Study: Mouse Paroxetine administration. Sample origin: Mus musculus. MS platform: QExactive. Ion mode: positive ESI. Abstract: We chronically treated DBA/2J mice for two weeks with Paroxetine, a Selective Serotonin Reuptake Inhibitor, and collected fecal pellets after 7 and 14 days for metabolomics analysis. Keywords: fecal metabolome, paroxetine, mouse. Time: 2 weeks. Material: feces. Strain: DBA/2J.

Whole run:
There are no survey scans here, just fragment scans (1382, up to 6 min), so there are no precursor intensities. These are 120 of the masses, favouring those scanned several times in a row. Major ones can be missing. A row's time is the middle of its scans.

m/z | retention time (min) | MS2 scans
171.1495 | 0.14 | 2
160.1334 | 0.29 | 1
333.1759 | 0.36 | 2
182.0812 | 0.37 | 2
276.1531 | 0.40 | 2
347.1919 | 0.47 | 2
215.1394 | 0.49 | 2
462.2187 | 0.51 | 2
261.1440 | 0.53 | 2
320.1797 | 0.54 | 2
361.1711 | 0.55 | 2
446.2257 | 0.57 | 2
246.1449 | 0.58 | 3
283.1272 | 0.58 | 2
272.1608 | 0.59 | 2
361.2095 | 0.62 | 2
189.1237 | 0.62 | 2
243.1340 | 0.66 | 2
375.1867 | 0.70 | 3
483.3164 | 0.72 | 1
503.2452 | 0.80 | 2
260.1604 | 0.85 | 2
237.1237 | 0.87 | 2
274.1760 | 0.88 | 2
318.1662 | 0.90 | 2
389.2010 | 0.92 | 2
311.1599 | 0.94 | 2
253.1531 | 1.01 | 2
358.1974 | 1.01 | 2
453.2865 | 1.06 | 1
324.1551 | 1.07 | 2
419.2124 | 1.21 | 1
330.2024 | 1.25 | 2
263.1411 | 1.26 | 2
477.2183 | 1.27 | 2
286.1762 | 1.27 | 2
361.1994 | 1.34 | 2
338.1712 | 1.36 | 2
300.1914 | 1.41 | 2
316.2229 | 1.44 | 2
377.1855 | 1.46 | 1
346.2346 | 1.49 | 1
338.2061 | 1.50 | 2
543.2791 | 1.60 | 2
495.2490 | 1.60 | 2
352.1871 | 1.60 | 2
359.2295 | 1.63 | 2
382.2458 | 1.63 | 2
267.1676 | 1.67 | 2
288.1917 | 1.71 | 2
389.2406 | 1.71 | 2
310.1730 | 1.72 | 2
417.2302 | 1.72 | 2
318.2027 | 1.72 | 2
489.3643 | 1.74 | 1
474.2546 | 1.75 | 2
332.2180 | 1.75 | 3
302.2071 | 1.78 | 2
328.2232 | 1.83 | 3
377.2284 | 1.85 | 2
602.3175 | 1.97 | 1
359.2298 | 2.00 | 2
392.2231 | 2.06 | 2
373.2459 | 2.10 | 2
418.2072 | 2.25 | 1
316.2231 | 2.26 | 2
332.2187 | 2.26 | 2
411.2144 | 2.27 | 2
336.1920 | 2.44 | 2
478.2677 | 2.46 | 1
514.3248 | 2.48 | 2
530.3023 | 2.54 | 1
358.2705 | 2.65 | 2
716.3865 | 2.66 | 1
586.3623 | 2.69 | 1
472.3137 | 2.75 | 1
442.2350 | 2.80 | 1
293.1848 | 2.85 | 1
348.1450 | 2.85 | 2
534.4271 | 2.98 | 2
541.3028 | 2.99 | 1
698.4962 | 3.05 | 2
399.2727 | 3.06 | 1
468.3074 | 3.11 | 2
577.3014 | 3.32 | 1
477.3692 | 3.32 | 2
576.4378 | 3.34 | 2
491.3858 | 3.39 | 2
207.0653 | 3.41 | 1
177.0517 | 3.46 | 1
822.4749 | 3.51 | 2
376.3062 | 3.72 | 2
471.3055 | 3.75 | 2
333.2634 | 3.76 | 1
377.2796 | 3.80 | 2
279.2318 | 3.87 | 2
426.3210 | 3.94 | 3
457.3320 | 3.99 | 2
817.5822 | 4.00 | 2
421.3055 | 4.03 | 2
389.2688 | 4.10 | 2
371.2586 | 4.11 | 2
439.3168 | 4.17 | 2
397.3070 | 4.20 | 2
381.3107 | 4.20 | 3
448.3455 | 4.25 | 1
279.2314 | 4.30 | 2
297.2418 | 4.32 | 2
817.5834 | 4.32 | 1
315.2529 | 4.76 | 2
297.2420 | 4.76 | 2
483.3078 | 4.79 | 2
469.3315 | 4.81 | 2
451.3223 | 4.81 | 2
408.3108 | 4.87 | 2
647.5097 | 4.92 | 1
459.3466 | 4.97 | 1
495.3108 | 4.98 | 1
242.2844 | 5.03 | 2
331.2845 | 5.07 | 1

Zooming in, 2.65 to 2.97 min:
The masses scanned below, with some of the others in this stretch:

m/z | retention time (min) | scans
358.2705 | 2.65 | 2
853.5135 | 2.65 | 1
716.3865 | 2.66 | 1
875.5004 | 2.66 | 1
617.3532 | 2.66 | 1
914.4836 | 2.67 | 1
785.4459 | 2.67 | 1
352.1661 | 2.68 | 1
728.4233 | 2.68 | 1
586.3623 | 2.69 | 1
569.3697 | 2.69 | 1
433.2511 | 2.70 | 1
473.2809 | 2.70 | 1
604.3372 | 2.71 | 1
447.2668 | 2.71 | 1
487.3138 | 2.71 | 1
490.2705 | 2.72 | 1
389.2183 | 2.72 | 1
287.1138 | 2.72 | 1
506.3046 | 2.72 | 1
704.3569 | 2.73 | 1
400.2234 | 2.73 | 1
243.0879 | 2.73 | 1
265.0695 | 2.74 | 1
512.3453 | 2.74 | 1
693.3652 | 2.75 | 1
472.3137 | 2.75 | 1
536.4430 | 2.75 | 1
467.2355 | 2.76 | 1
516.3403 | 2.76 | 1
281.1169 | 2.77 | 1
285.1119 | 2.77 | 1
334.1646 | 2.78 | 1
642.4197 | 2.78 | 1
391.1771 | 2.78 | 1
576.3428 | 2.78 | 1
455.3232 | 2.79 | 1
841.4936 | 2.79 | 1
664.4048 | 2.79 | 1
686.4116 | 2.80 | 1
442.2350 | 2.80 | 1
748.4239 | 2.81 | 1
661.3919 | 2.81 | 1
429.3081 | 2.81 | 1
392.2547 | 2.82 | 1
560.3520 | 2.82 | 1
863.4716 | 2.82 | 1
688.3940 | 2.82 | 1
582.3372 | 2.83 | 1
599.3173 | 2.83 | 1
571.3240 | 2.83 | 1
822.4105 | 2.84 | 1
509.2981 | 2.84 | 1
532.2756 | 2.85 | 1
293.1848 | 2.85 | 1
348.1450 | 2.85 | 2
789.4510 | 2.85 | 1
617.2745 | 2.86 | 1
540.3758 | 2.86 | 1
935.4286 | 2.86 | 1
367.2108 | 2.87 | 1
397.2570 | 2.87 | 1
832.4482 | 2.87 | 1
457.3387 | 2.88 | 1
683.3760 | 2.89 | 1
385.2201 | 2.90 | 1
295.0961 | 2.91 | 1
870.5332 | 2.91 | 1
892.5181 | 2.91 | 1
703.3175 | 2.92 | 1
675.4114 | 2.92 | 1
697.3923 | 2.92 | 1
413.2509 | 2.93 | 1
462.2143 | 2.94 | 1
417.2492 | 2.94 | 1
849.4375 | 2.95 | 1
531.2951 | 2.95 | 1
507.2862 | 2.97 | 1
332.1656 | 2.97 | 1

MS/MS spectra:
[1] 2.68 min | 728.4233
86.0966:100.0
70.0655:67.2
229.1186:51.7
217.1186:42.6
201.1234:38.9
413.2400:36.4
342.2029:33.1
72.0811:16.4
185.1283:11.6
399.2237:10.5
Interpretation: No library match. No formula scored well. Small ions: 86.0966 C5H12N+, 72.0811 C4H10N+, 70.0655 C4H8N+. Often a marker: 86.0966 (leucine or isoleucine immonium), 70.0655 (proline immonium); isomers are possible.

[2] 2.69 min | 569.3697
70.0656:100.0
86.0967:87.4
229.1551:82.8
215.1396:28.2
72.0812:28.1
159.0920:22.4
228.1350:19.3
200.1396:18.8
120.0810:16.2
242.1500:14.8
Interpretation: Assigned product ions: 229.1551 C11H21N2O3+, 215.1396 C10H19N2O3+, 159.0920 C10H11N2+, 86.0967 C5H12N+, 72.0812 C4H10N+, 70.0656 C4H8N+. Likely formula C27H48N6O7 ([M+H]+, ion C27H49N6O7+).

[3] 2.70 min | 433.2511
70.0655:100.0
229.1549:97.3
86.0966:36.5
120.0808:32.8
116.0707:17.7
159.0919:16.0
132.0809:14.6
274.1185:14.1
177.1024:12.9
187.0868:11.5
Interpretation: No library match. Candidate ion formulas, none certain: C24H37N2O3S+, score 0.28. Small ions: 159.0919 C10H11N2+, 132.0809 C9H10N+, 116.0707 C5H10NO2+, 86.0966 C5H12N+, 70.0655 C4H8N+. Often a marker: 159.0919 (tryptophan immonium), 86.0966 (leucine or isoleucine immonium), 70.0655 (proline immonium); isomers are possible.

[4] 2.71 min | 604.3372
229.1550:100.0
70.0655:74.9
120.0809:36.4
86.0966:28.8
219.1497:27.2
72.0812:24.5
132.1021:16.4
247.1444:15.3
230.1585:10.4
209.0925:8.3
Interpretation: Likely formula C30H45N5O8 ([M+H]+, ion C30H46N5O8+). Likely class: Polypeptides.

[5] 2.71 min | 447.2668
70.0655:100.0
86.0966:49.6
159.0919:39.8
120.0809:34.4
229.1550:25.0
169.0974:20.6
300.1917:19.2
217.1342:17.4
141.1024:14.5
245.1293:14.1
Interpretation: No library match. Candidate ion formulas, none certain: C25H39N2O3S+, score 0.25. Small ions: 169.0974 C8H13N2O2+, 159.0919 C10H11N2+, 141.1024 C7H13N2O+, 86.0966 C5H12N+, 70.0655 C4H8N+. Often a marker: 159.0919 (tryptophan immonium), 86.0966 (leucine or isoleucine immonium), 70.0655 (proline immonium); isomers are possible.

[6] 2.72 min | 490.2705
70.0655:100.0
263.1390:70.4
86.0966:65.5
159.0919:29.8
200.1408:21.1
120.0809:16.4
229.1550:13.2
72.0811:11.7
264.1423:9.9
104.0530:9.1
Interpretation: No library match. Candidate ion formulas, none certain: C29H36N3O4+, score 0.34. Small ions: 159.0919 C10H11N2+, 86.0966 C5H12N+, 72.0811 C4H10N+, 70.0655 C4H8N+. Often a marker: 159.0919 (tryptophan immonium), 86.0966 (leucine or isoleucine immonium), 70.0655 (proline immonium); isomers are possible.

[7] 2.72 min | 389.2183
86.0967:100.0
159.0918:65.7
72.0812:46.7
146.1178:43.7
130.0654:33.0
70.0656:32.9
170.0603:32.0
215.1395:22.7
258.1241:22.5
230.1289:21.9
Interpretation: [M+H]+ of C20H28N4O4; a weak lead is CCC(C)C(NC(=O)C(C)NC(=O)C(N)Cc1c[nH]c2ccccc12)C(=O)O or something close to it.
Possible structures for C20H28N4O4 [M+H]+ (probability): CCC(C)C(NC(=O)C(C)NC(=O)C(N)Cc1c[nH]c2ccccc12)C(=O)O, p=40% | CC(C)CC(NC(=O)C(C)NC(=O)C(N)Cc1c[nH]c2ccccc12)C(=O)O, p=6% | other, p=54%

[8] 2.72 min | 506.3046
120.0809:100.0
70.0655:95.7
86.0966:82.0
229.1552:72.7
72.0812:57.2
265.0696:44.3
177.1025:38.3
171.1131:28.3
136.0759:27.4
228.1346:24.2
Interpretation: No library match. Candidate ion formulas, none certain: C27H44N3O4S+, score 0.43. Small ions: 171.1131 C8H15N2O2+, 136.0759 C8H10NO+, 86.0966 C5H12N+, 72.0812 C4H10N+, 70.0655 C4H8N+. Often a marker: 136.0759 (tyrosine immonium), 86.0966 (leucine or isoleucine immonium), 70.0655 (proline immonium); isomers are possible.

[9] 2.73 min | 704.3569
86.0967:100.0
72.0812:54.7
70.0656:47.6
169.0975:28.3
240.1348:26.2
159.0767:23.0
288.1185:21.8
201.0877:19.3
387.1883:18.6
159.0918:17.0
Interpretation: Assigned product ions: 86.0967 C5H12N+, 72.0812 C4H10N+. Likely formula C33H49N7O10 ([M+H]+, ion C33H50N7O10+).

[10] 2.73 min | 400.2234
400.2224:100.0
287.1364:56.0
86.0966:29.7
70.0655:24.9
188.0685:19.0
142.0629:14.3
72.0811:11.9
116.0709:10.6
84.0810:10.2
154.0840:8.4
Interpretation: Best ion formula, uncertain: C22H30N3O4+. Another ion of the same compound would help confirm this.

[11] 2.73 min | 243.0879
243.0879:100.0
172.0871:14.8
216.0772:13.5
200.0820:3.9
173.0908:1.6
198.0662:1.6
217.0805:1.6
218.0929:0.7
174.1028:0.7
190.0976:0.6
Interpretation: Neutral losses: CHN (hydrogen cyanide) to 216.0772. lumichrome, C12H10N4O2, [M+H]+, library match (level 2). SMILES Cc1cc2nc3[nH]c(=O)[nH]c(=O)c3nc2cc1C. Class: Organoheterocyclic compounds > Pteridines and derivatives.

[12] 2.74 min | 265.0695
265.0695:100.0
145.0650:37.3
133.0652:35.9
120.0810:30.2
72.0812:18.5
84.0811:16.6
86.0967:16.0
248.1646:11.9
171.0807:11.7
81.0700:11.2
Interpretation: Comes out with scan 11, and the two masses fit one molecule, C12H10N4O2, as [M+H]+ there and [M+Na]+ here. So this ion is probably C12H10N4NaO2+.

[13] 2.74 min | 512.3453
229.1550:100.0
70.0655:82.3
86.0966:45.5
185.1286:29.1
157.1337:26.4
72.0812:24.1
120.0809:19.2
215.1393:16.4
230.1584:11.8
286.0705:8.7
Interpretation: Best ion formula, uncertain: C25H46N5O6+.

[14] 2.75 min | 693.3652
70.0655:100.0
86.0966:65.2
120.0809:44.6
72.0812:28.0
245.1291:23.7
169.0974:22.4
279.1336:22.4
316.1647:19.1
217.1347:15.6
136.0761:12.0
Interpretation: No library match. No formula scored well. Small ions: 169.0974 C8H13N2O2+, 136.0761 C8H10NO+, 86.0966 C5H12N+, 72.0812 C4H10N+, 70.0655 C4H8N+. Often a marker: 86.0966 (leucine or isoleucine immonium), 70.0655 (proline immonium); isomers are possible.

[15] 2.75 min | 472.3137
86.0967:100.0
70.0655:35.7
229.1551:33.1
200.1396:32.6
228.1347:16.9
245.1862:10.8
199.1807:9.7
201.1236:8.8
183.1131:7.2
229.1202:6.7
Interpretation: Fragments: 229.1551 C11H21N2O3+, 86.0967 C5H12N+, 70.0655 C4H8N+. Likely formula C22H41N5O6 ([M+H]+, ion C22H42N5O6+).

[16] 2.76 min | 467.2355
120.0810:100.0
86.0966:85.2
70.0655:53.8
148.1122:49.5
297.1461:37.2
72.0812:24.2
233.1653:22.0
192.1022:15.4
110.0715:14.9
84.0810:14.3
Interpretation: Fragment formulas: 297.1461 C14H21N2O5+, 233.1653 C14H21N2O+, 148.1122 C10H14N+, 86.0966 C5H12N+, 72.0812 C4H10N+, 70.0655 C4H8N+. Likely formula C22H34N4O5S ([M+H]+, ion C22H35N4O5S+).

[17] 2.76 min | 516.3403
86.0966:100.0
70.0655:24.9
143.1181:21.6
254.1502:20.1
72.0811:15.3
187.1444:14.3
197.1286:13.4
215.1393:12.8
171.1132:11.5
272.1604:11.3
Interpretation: Likely formula C24H45N5O7 ([M+H]+, ion C24H46N5O7+).

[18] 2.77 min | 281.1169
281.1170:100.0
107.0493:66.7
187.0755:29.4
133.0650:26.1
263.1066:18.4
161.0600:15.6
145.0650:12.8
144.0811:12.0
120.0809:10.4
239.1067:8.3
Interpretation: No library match. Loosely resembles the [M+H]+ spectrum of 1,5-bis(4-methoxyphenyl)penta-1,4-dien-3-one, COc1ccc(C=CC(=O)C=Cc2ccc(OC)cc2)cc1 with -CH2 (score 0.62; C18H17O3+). No formula scored well. Losses from the precursor: H2O to 263.1066, C2H2O to 239.1067. Small ions: 144.0811 C10H10N+, 107.0493 C7H7O+.

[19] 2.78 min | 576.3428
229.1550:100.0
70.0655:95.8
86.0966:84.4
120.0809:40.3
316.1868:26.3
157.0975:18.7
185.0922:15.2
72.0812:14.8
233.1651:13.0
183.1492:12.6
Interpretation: Peaks explained: 316.1868 C14H26N3O5+, 229.1550 C11H21N2O3+, 185.0922 C8H13N2O3+, 157.0975 C7H13N2O2+, 86.0966 C5H12N+, 70.0655 C4H8N+. [M+H]+ of C29H45N5O7; a weak lead is CCC(C)C(NC(=O)C(CO)NC(=O)C1CCCN1C(=O)C(CC(C)C)NC(=O)C(N)Cc1ccccc1)C(=O)O or something close to it. Likely class: Polypeptides.

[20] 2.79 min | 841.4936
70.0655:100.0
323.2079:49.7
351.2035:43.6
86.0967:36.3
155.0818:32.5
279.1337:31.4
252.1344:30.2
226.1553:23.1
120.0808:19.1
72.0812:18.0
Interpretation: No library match. No formula scored well. Small ions: 155.0818 C7H11N2O2+, 86.0967 C5H12N+, 72.0812 C4H10N+, 70.0655 C4H8N+. Often a marker: 86.0967 (leucine or isoleucine immonium), 70.0655 (proline immonium); isomers are possible.

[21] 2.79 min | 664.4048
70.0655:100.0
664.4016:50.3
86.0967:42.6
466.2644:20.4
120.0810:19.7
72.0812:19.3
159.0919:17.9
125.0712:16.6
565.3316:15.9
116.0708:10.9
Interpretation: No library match. No formula scored well. Small ions: 159.0919 C10H11N2+, 125.0712 C6H9N2O+, 86.0967 C5H12N+, 72.0812 C4H10N+, 70.0655 C4H8N+. Often a marker: 159.0919 (tryptophan immonium), 86.0967 (leucine or isoleucine immonium), 70.0655 (proline immonium); isomers are possible.

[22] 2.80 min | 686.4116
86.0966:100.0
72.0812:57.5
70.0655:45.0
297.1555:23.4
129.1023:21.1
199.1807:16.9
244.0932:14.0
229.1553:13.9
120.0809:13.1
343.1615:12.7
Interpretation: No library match. No formula scored well. Small ions: 129.1023 C6H13N2O+, 86.0966 C5H12N+, 72.0812 C4H10N+, 70.0655 C4H8N+. Often a marker: 86.0966 (leucine or isoleucine immonium), 70.0655 (proline immonium); isomers are possible.

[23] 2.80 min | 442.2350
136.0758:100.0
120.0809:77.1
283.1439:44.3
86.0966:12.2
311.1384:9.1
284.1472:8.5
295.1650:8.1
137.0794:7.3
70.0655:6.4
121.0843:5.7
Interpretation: Likely formula C24H31N3O5 ([M+H]+, ion C24H32N3O5+). Likely class: Carboxylic acids and derivatives.
Possible structures for C24H31N3O5 [M+H]+ (probability): Tyr-Phe-Leu, CC(C)CC(NC(=O)C(Cc1ccccc1)NC(=O)C(N)Cc1ccc(O)cc1)C(=O)O, p=9% | Phe-Tyr-Leu, CC(C)CC(NC(=O)C(Cc1ccc(O)cc1)NC(=O)C(N)Cc1ccccc1)C(=O)O, p=8% | Phe-Tyr-Ile, CCC(C)C(NC(=O)C(Cc1ccc(O)cc1)NC(=O)C(N)Cc1ccccc1)C(=O)O, p=6% | Tyr-Phe-Ile, CCC(C)C(NC(=O)C(Cc1ccccc1)NC(=O)C(N)Cc1ccc(O)cc1)C(=O)O, p=4% | other, p=73%

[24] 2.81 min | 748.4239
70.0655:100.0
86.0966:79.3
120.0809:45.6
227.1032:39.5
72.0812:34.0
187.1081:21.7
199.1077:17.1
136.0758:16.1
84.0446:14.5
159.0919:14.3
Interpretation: Best ion formula, uncertain: C36H58N7O10+.

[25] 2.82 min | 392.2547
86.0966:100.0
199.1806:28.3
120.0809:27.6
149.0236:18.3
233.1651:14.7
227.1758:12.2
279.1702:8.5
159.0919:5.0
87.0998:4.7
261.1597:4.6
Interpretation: [M+H]+ of C21H33N3O4; a weak lead is Leu-Leu-Phe, CC(C)CC(N)C(=O)NC(CC(C)C)C(=O)NC(Cc1ccccc1)C(=O)O or something close to it. Likely class: Polypeptides.
Possible structures for C21H33N3O4 [M+H]+ (probability): Leu-Leu-Phe, CC(C)CC(N)C(=O)NC(CC(C)C)C(=O)NC(Cc1ccccc1)C(=O)O, p=23% | Leu-Ile-Phe, CCC(C)C(NC(=O)C(N)CC(C)C)C(=O)NC(Cc1ccccc1)C(=O)O, p=10% | Ile-Leu-Phe, CCC(C)C(N)C(=O)NC(CC(C)C)C(=O)NC(Cc1ccccc1)C(=O)O, p=6% | Ile-Ile-Phe, CCC(C)C(N)C(=O)NC(C(=O)NC(Cc1ccccc1)C(=O)O)C(C)CC, p=6% | other, p=55%

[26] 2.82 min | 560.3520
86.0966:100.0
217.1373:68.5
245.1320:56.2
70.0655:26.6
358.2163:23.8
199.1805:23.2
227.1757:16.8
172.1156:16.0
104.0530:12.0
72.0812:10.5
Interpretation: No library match. Candidate ion formulas, none certain: C31H50N3O4S+, score 0.09. Small ions: 86.0966 C5H12N+, 72.0812 C4H10N+, 70.0655 C4H8N+. Often a marker: 86.0966 (leucine or isoleucine immonium), 70.0655 (proline immonium); isomers are possible.

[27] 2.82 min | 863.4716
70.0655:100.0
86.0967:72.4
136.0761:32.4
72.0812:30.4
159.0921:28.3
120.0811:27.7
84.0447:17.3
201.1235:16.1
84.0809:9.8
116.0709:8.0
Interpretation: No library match. No formula scored well. Small ions: 159.0921 C10H11N2+, 136.0761 C8H10NO+, 86.0967 C5H12N+, 72.0812 C4H10N+, 70.0655 C4H8N+. Often a marker: 159.0921 (tryptophan immonium), 136.0761 (tyrosine immonium), 86.0967 (leucine or isoleucine immonium); isomers are possible.

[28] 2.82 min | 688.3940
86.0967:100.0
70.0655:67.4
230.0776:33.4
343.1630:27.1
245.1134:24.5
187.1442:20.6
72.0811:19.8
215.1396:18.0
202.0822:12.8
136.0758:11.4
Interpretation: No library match. No formula scored well. Small ions: 136.0758 C8H10NO+, 86.0967 C5H12N+, 72.0811 C4H10N+, 70.0655 C4H8N+. Often a marker: 70.0655 (proline immonium); isomers are possible.

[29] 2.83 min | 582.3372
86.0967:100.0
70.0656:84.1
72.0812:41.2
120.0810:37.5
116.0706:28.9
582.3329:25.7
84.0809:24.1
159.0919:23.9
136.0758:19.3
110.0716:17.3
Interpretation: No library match. Candidate ion formulas, none certain: C29H48N3O9+, score 0.08. Small ions: 116.0706 C5H10NO2+, 86.0967 C5H12N+, 84.0809 C5H10N+, 72.0812 C4H10N+, 70.0656 C4H8N+. Often a marker: 86.0967 (leucine or isoleucine immonium), 84.0809 (lysine or pipecolate immonium), 70.0656 (proline immonium); isomers are possible.

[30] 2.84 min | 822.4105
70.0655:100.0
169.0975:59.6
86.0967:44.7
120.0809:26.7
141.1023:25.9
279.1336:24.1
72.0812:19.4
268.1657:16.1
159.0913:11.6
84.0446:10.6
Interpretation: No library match. No formula scored well. Small ions: 169.0975 C8H13N2O2+, 141.1023 C7H13N2O+, 86.0967 C5H12N+, 72.0812 C4H10N+, 70.0655 C4H8N+. Often a marker: 86.0967 (leucine or isoleucine immonium), 70.0655 (proline immonium); isomers are possible.

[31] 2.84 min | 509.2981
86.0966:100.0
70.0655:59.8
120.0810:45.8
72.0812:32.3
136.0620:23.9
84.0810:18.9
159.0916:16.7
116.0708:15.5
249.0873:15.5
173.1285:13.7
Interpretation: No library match. No formula scored well. Small ions: 136.0620 C5H6N5+, 86.0966 C5H12N+, 84.0810 C5H10N+, 72.0812 C4H10N+, 70.0655 C4H8N+. Often a marker: 136.0620 (protonated adenine), 84.0810 (lysine or pipecolate immonium), 70.0655 (proline immonium); isomers are possible.

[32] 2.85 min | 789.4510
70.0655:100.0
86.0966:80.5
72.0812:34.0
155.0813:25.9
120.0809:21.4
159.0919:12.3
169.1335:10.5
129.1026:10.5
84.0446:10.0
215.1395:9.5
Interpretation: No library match. No formula scored well. Small ions: 159.0919 C10H11N2+, 129.1026 C6H13N2O+, 86.0966 C5H12N+, 72.0812 C4H10N+, 70.0655 C4H8N+. Often a marker: 86.0966 (leucine or isoleucine immonium), 70.0655 (proline immonium); isomers are possible.

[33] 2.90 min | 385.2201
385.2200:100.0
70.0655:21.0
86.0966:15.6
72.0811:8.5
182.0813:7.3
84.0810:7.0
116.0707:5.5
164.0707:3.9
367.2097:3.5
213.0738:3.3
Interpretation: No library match. No formula scored well. Losses from the precursor: H2O to 367.2097. Small ions: 116.0707 C5H10NO2+, 86.0966 C5H12N+, 84.0810 C5H10N+, 72.0811 C4H10N+, 70.0655 C4H8N+. Often a marker: 86.0966 (leucine or isoleucine immonium), 84.0810 (lysine or pipecolate immonium), 70.0655 (proline immonium); isomers are possible.

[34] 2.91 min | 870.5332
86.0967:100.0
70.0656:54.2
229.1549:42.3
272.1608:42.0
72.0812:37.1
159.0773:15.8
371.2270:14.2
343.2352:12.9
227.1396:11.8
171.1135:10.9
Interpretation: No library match. No formula scored well. Small ions: 86.0967 C5H12N+, 72.0812 C4H10N+, 70.0656 C4H8N+. Often a marker: 86.0967 (leucine or isoleucine immonium), 70.0656 (proline immonium); isomers are possible.

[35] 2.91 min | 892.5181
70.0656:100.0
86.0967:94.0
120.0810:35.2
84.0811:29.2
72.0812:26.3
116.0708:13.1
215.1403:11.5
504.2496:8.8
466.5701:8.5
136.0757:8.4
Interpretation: Peaks explained: 86.0967 C5H12N+, 70.0656 C4H8N+. Best ion formula, uncertain: C47H70N7O10+.

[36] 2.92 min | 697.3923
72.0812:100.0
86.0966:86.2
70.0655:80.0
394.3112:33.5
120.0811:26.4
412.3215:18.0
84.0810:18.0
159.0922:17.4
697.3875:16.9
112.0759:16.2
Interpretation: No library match. Candidate ion formulas, none certain: C35H57N2O12+, score 0.10. Small ions: 159.0922 C10H11N2+, 86.0966 C5H12N+, 84.0810 C5H10N+, 72.0812 C4H10N+, 70.0655 C4H8N+. Often a marker: 159.0922 (tryptophan immonium), 86.0966 (leucine or isoleucine immonium), 84.0810 (lysine or pipecolate immonium); isomers are possible.

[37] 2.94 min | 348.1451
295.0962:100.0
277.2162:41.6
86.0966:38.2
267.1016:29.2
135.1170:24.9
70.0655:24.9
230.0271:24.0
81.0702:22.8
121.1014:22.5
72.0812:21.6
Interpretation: Best ion formula, uncertain: C18H22NO6+. A better scan would help confirm this.

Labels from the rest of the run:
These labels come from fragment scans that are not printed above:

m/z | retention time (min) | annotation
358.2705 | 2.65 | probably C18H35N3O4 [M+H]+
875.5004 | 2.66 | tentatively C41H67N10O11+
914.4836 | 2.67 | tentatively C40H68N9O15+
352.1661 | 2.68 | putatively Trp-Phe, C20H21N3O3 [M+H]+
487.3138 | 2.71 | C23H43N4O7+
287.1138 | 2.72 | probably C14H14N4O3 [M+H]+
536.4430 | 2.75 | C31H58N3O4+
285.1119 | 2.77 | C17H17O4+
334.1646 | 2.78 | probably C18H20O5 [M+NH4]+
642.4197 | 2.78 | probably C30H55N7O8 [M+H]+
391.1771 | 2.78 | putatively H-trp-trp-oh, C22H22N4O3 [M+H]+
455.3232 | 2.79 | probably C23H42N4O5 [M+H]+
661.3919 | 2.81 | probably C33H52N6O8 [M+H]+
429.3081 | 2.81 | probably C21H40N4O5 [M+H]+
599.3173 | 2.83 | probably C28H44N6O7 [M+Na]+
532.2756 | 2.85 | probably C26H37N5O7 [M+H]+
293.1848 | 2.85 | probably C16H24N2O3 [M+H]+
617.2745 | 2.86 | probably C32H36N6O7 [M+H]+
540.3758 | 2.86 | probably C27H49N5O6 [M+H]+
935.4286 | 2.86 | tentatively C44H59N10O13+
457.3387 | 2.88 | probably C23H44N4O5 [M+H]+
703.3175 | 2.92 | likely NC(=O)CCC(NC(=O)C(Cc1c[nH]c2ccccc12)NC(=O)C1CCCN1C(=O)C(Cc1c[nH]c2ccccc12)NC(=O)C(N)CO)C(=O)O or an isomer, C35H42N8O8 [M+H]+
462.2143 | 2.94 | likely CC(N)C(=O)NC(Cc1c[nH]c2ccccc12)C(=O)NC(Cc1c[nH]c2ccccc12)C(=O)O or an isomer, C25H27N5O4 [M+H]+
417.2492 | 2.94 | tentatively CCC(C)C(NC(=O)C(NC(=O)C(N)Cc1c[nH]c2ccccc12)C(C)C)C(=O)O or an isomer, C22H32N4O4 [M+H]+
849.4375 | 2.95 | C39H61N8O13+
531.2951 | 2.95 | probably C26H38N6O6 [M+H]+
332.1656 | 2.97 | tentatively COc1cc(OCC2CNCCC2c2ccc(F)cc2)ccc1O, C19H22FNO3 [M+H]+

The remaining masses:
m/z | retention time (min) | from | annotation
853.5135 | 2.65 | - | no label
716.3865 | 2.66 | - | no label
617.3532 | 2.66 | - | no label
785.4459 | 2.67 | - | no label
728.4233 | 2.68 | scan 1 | no label
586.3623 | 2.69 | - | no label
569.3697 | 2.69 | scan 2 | probably C27H48N6O7 [M+H]+
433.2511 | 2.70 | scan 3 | no label
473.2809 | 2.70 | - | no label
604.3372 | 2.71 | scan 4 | probably C30H45N5O8 [M+H]+
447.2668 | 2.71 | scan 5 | no label
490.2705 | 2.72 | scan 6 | no label
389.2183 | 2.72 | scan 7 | tentatively CCC(C)C(NC(=O)C(C)NC(=O)C(N)Cc1c[nH]c2ccccc12)C(=O)O or an isomer, C20H28N4O4 [M+H]+
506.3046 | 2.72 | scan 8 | no label
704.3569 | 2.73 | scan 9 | probably C33H49N7O10 [M+H]+
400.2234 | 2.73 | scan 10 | tentatively C22H30N3O4+
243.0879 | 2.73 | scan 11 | putatively lumichrome, C12H10N4O2 [M+H]+
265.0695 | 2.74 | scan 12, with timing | probably [M+Na]+ of the molecule that gives 243.0879 (putatively lumichrome)
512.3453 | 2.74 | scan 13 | tentatively C25H46N5O6+
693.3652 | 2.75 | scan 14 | no label
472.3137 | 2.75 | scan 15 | probably C22H41N5O6 [M+H]+
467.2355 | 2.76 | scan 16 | probably C22H34N4O5S [M+H]+
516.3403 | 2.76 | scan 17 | probably C24H45N5O7 [M+H]+
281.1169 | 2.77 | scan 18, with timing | probably [M+H-2H2O]+ of the molecule that gives 334.1646 (C18H20O5)
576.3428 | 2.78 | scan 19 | tentatively CCC(C)C(NC(=O)C(CO)NC(=O)C1CCCN1C(=O)C(CC(C)C)NC(=O)C(N)Cc1ccccc1)C(=O)O or an isomer, C29H45N5O7 [M+H]+
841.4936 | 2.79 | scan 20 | no label
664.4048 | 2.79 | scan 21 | no label
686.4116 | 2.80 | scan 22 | no label
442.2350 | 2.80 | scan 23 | probably C24H31N3O5 [M+H]+
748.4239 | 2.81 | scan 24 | tentatively C36H58N7O10+
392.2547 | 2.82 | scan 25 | tentatively Leu-Leu-Phe or an isomer, C21H33N3O4 [M+H]+
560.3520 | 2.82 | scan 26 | no label
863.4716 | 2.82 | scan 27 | no label
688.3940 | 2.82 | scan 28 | no label
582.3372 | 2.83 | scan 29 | no label
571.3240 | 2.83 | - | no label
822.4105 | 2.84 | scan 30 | no label
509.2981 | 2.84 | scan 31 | no label
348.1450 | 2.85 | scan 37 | tentatively C18H22NO6+
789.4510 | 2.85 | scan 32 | no label
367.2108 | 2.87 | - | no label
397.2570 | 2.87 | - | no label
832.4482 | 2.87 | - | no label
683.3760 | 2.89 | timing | probably [M+Na]+ of the molecule that gives 661.3919 (C33H52N6O8)
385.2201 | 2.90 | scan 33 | no label
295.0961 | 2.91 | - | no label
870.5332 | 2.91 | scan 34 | no label
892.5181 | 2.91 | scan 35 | tentatively C47H70N7O10+
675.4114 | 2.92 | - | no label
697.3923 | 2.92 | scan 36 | no label
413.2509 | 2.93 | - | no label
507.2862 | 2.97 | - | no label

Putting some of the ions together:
- At 2.73 min, 2 masses probably come from one molecule, putatively lumichrome (C12H10N4O2): 243.0879 [M+H]+ and 265.0695 [M+Na]+.
- At 2.78 min, 2 masses probably come from one molecule, C18H20O5: 334.1646 [M+NH4]+ and 281.1169 [M+H-2H2O]+.
- At 2.81 min, 2 masses probably come from one molecule, C33H52N6O8: 661.3919 [M+H]+ and 683.3760 [M+Na]+.